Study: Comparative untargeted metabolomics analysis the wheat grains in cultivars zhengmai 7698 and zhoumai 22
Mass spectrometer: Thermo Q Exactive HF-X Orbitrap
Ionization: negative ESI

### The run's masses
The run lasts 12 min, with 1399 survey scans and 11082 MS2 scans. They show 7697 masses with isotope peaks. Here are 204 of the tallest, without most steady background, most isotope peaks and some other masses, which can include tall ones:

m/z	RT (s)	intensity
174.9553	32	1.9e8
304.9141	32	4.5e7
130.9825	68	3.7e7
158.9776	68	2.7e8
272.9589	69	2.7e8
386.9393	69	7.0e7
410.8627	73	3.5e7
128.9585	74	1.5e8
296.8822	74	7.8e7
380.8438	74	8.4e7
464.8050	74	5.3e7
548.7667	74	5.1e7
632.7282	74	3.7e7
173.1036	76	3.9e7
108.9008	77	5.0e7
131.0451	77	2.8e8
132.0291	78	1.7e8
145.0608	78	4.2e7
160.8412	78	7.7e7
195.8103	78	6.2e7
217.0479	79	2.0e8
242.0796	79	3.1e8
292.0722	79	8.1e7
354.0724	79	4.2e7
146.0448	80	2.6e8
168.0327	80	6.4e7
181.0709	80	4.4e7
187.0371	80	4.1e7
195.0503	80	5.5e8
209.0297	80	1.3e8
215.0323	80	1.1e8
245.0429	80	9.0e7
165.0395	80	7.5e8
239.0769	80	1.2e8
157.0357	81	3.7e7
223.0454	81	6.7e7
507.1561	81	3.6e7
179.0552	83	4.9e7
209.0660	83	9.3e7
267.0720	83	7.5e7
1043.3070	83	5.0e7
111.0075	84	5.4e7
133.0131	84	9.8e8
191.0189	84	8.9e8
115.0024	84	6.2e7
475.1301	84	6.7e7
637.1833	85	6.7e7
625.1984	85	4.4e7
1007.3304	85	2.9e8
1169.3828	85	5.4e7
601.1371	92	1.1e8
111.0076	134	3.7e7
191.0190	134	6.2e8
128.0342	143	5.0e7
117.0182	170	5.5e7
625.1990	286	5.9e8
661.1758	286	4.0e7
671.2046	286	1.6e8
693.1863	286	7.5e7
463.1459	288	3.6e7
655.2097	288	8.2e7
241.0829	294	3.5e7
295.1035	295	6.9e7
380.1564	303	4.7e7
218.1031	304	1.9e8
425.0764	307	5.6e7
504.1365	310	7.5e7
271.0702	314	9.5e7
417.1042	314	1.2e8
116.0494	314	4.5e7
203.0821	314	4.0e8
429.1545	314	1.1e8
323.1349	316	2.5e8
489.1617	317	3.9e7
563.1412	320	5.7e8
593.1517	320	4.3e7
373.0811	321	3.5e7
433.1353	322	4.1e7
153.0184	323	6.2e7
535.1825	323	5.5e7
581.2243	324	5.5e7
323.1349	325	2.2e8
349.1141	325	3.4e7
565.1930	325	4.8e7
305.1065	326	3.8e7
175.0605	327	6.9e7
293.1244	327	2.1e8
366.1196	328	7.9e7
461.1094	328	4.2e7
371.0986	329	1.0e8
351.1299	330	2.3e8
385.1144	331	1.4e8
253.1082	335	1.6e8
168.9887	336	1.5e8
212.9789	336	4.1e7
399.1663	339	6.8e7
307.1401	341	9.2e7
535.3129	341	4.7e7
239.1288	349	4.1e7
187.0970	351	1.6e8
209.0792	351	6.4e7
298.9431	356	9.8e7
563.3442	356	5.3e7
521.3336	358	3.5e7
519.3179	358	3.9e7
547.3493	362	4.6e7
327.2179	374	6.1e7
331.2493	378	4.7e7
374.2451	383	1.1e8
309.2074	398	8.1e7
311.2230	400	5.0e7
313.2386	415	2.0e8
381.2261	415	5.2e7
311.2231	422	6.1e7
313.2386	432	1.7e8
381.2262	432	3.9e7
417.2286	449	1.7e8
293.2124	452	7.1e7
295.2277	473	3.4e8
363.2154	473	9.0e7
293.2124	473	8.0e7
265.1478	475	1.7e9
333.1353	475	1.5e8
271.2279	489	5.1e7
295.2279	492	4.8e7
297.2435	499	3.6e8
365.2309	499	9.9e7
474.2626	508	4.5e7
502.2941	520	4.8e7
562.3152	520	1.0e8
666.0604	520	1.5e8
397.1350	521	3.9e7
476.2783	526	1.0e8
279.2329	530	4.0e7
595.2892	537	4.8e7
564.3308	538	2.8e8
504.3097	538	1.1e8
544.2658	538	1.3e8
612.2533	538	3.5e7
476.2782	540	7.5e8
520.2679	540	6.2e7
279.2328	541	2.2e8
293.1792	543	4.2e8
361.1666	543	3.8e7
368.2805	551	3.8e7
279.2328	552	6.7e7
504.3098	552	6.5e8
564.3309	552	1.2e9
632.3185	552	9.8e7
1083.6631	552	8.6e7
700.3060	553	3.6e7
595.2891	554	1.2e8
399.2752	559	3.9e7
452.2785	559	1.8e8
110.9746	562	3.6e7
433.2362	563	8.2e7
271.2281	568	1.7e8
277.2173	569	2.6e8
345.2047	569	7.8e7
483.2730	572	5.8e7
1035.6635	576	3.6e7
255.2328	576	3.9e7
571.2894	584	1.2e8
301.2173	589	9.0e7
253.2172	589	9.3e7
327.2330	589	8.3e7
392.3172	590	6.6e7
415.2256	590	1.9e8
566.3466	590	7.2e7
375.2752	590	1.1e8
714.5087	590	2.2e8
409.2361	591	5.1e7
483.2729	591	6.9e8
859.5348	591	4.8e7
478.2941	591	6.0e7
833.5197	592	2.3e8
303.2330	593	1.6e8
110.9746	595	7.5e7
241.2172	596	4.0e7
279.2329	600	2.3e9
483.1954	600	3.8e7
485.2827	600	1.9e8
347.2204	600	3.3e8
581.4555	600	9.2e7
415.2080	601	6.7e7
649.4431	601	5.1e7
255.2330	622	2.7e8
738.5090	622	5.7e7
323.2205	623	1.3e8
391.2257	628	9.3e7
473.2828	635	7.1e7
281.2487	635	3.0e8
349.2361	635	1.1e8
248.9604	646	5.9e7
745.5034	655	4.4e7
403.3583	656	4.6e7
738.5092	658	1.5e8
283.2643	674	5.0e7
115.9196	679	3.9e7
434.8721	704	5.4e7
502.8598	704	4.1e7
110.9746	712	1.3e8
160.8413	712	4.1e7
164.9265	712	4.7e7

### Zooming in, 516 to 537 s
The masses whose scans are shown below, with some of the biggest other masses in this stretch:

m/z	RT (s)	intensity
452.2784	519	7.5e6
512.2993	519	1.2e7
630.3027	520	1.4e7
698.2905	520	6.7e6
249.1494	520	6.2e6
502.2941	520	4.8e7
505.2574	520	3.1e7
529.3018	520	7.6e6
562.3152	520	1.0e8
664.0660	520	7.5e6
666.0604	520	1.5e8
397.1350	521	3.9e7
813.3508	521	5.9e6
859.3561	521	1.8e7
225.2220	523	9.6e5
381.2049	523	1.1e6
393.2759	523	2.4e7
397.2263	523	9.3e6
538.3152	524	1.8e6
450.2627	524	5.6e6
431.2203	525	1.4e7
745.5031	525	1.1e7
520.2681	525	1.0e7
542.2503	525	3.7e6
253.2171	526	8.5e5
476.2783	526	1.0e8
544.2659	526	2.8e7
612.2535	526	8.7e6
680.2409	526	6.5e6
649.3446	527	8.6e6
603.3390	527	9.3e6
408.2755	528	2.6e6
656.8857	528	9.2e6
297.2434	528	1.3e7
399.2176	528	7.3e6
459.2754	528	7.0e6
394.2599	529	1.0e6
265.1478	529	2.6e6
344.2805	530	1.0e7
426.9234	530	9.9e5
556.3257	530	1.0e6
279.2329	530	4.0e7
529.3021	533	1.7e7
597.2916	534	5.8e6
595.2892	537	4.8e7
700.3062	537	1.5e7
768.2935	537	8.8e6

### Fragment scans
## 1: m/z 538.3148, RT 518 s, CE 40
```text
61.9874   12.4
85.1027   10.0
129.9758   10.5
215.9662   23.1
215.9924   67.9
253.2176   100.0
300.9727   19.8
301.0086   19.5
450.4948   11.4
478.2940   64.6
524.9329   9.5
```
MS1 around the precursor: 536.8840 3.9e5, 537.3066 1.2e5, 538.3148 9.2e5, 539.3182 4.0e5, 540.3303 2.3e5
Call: Ion formula probably C25H49NO9P-.

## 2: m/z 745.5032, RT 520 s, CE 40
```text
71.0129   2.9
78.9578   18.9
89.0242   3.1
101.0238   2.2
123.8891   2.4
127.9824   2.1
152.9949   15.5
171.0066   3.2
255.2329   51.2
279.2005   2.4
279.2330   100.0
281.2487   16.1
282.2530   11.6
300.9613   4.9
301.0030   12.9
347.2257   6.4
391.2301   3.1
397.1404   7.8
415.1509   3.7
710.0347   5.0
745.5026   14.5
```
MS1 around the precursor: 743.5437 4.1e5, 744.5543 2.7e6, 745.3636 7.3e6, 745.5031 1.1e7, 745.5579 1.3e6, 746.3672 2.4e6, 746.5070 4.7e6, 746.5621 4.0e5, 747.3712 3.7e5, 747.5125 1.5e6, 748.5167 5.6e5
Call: Fragments are those of a phosphatidylglycerol (or its isomer BMP). Mass fits PG 16:0_18:2, C40H75O10P, as [M-H]-. Double-bond positions are not determined.
Assigned peaks: 745.5026 = C40H74O10P- precursor; 397.1404 = C19H26O7P-; 152.9949 = C3H6O5P-; 78.9578 = O3P-

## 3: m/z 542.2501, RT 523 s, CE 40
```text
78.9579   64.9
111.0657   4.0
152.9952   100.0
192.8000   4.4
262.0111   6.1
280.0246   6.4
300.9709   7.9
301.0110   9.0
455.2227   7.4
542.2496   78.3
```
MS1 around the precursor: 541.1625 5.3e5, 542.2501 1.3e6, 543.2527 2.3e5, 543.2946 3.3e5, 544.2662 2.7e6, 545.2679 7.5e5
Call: [M+Na-2H]- of LPS 18:2, C24H44NO9P. This ion alone may not settle the call. Confidence 0.91.
Assigned peaks: 542.2496 = C24H42NNaO9P- precursor; 300.9709 = C8H7NaO9P-; 78.9579 = O3P-

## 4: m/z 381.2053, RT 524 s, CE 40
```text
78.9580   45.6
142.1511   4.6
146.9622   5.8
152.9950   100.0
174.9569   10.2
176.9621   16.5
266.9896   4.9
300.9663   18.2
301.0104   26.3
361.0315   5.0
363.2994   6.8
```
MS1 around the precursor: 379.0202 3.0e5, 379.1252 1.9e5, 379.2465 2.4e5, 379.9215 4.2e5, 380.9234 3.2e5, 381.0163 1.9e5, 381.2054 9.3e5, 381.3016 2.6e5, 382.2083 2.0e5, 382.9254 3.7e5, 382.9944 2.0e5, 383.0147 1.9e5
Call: Formula candidates: C17H34O7P-, score 0.38.

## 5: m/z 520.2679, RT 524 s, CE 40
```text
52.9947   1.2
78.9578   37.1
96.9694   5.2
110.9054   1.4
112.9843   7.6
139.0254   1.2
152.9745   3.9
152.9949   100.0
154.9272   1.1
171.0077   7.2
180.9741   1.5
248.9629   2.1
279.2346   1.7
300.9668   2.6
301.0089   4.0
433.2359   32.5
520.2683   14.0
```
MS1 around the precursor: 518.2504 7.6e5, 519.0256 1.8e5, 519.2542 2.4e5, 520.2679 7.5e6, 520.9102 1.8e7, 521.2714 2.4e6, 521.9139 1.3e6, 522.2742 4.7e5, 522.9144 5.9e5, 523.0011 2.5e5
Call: Appears at about the same time as scan 3, and together they fit one molecule, C24H44NO9P, as [M+Na-2H]- there and [M-H]- here. So this ion is probably C24H43NO9P-.
Assigned peaks: 520.2683 = C24H43NO9P- precursor; 152.9949 = C3H6O5P-; 96.9694 = H2O4P-; 78.9578 = O3P-

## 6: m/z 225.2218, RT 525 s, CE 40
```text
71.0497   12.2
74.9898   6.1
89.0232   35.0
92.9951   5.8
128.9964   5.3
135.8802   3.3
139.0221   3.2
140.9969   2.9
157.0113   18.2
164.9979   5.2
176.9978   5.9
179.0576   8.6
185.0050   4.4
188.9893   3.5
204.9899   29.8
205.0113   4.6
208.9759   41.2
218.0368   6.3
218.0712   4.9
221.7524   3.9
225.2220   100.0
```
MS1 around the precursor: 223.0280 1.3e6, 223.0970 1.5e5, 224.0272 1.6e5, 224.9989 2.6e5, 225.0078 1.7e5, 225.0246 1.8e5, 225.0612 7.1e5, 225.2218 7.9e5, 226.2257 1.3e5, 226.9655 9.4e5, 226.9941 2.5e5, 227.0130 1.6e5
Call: Ion formula probably C15H29O-. This ion alone may not settle the call. The spectrum may be mixed.

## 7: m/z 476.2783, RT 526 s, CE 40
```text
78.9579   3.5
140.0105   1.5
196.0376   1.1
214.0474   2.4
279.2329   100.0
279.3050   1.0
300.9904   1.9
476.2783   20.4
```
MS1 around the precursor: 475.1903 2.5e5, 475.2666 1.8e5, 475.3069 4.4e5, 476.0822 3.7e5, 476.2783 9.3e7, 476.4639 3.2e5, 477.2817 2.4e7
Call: Fragments are those of a lysophosphatidylethanolamine. Mass fits LPE 18:2, C23H44NO7P, as [M-H]-. Double-bond position and branching are not determined.

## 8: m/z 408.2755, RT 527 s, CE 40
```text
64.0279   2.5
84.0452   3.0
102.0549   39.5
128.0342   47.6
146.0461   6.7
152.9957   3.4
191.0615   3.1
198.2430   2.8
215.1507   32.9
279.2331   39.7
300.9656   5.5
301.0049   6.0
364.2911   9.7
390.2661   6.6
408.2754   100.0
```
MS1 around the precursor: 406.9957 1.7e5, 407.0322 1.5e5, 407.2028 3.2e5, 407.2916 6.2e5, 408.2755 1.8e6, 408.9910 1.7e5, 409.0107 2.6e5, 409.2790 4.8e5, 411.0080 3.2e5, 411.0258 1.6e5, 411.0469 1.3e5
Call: The ion is C23H38NO5-. Confidence 1.00.
Assigned peaks: 408.2754 = C23H38NO5- precursor; 128.0342 = C5H6NO3-; 102.0549 = C4H8NO2-; 84.0452 = C4H6NO-

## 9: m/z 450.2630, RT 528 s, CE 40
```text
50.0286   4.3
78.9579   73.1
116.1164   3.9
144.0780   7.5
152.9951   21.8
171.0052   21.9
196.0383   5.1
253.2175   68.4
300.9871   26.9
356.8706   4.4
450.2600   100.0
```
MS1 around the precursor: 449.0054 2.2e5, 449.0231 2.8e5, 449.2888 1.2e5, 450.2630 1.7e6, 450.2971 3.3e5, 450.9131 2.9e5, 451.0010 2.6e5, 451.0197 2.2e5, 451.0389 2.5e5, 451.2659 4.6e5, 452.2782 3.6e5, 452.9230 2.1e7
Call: Lipid: LPE 16:1 (C21H42NO7P, [M-H]-).
Assigned peaks: 450.2600 = C21H41NO7P- precursor; 171.0052 = C3H8O6P-; 152.9951 = C3H6O5P-; 78.9579 = O3P-

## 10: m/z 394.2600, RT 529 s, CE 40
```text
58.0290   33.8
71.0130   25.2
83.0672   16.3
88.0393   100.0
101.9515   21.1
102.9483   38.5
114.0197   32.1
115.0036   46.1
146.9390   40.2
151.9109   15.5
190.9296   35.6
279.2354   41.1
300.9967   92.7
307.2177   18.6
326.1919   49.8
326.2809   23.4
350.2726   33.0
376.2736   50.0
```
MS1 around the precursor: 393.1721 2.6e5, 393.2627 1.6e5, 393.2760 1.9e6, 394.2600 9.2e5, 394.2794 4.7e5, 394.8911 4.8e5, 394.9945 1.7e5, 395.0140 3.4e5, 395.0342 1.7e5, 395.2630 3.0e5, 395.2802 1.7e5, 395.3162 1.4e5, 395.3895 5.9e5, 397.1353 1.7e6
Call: C22H36NO5-; most likely C22H37NO5 as [M-H]-. No structure assigned. The spectrum may be mixed.

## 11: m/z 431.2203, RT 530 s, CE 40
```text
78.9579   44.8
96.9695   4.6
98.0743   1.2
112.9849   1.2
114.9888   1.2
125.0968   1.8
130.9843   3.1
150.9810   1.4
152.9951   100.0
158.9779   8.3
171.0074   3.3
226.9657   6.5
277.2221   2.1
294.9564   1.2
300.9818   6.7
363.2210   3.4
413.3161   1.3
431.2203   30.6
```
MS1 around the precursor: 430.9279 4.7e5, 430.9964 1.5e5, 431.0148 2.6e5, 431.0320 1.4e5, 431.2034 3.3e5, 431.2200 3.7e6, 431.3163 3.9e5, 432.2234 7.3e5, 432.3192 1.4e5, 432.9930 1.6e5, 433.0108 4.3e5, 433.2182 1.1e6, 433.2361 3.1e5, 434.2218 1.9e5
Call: [M-H]- of LPA 18:3, C21H37O7P. Confidence 0.95.
Assigned peaks: 431.2203 = C21H36O7P- precursor; 152.9951 = C3H6O5P-; 96.9695 = H2O4P-; 78.9579 = O3P-

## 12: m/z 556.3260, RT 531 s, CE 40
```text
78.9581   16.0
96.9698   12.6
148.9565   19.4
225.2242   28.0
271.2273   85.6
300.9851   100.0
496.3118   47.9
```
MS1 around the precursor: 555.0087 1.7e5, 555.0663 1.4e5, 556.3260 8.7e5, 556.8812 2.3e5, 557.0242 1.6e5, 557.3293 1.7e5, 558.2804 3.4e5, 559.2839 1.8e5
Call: The ion is C25H51NO10P-. This scan alone may not settle the call.

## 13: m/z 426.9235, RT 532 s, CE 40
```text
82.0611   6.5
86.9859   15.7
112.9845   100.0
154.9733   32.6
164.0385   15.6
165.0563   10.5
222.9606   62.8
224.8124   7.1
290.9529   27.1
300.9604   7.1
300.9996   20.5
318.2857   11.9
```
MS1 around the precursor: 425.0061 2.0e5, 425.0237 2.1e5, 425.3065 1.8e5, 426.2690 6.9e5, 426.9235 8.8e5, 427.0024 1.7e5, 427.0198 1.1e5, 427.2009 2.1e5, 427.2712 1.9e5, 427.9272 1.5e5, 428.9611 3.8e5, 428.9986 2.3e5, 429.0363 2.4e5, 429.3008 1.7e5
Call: Likely inorganic or metal-containing ion. Confidence 0.80. The spectrum may be mixed.

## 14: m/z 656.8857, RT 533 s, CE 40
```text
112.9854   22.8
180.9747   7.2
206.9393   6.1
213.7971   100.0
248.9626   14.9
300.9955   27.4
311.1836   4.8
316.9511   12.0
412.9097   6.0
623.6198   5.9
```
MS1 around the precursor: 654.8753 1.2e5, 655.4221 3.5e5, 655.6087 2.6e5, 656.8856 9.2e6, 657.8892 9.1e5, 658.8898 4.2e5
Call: Likely inorganic or metal-containing ion. Confidence 0.80.

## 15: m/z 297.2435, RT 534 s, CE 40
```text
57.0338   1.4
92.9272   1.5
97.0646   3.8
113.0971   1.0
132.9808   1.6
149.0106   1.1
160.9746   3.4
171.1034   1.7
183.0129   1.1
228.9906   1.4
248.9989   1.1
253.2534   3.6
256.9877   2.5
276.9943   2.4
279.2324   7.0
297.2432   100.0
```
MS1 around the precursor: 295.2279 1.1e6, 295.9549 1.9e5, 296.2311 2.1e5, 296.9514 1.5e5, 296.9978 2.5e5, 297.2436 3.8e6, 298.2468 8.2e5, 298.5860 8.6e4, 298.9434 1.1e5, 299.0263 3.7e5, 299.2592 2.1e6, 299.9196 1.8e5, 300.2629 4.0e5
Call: The ion is C18H33O3-.

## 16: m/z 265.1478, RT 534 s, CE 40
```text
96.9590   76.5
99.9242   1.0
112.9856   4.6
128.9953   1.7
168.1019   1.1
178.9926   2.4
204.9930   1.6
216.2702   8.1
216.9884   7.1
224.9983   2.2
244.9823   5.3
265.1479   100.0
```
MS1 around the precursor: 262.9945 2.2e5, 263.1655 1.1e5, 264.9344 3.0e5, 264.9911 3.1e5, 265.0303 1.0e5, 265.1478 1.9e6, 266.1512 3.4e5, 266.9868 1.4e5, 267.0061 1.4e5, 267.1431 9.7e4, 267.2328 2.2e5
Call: Formula candidates: C12H25O4S-, score 0.47.

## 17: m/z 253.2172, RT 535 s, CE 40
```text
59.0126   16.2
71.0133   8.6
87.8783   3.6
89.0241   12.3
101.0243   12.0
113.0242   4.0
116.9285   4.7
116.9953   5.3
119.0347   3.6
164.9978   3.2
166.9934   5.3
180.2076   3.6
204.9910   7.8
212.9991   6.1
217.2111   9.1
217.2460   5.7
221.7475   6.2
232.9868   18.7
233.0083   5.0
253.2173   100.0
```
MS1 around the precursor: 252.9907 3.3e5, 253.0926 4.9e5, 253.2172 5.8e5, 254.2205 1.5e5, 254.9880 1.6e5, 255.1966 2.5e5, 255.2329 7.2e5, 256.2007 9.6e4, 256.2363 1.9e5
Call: The ion is C16H29O2-. This ion alone may not settle the call. The spectrum may be mixed.

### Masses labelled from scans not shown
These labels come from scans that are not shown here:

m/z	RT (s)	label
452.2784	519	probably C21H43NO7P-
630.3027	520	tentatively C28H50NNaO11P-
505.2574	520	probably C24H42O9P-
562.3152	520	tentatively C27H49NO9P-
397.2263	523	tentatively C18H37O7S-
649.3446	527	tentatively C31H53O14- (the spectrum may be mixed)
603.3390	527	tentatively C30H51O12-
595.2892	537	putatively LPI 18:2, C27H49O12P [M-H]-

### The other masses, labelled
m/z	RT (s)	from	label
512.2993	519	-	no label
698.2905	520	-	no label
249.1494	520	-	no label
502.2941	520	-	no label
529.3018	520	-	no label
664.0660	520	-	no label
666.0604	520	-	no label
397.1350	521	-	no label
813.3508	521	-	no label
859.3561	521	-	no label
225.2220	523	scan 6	tentatively C15H29O- (the spectrum may be mixed)
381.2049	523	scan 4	no label
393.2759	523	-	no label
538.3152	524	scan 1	tentatively C25H49NO9P-
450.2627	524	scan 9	LPE 16:1, C21H42NO7P [M-H]-
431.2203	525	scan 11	LPA 18:3, C21H37O7P [M-H]-
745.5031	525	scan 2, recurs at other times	PG 16:0_18:2 or its isomer BMP, C40H75O10P [M-H]- (perhaps background, or a peak's tail)
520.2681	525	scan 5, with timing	probably [M-H]- of the molecule that gives 542.2503 (likely LPS 18:2)
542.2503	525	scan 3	likely LPS 18:2, C24H44NO9P [M+Na-2H]-
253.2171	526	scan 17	probably C16H29O2- (the spectrum may be mixed)
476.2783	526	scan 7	LPE 18:2, C23H44NO7P [M-H]-
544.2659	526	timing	probably [M-H+HCOONa]- of the molecule that gives 476.2783 (LPE 18:2)
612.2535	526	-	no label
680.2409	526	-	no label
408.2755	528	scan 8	C23H38NO5-
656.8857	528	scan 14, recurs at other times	probably an inorganic or metal-containing ion (perhaps background, or a peak's tail)
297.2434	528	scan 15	probably C18H33O3-
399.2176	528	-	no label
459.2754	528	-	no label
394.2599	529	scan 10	probably C22H37NO5 [M-H]- (the spectrum may be mixed)
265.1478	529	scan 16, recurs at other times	no label (perhaps background, or a peak's tail)
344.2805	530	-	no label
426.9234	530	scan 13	probably an inorganic or metal-containing ion
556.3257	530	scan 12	probably C25H51NO10P-
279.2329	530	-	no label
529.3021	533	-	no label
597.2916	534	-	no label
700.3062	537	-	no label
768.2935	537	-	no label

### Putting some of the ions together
- At 525 s, 2 masses probably come from one molecule, likely LPS 18:2 (C24H44NO9P): 542.2503 [M+Na-2H]- and 520.2681 [M-H]-.
- At 526 s, 2 masses probably come from one molecule, LPE 18:2 (C23H44NO7P): 476.2783 [M-H]- and 544.2659 [M-H+HCOONa]-.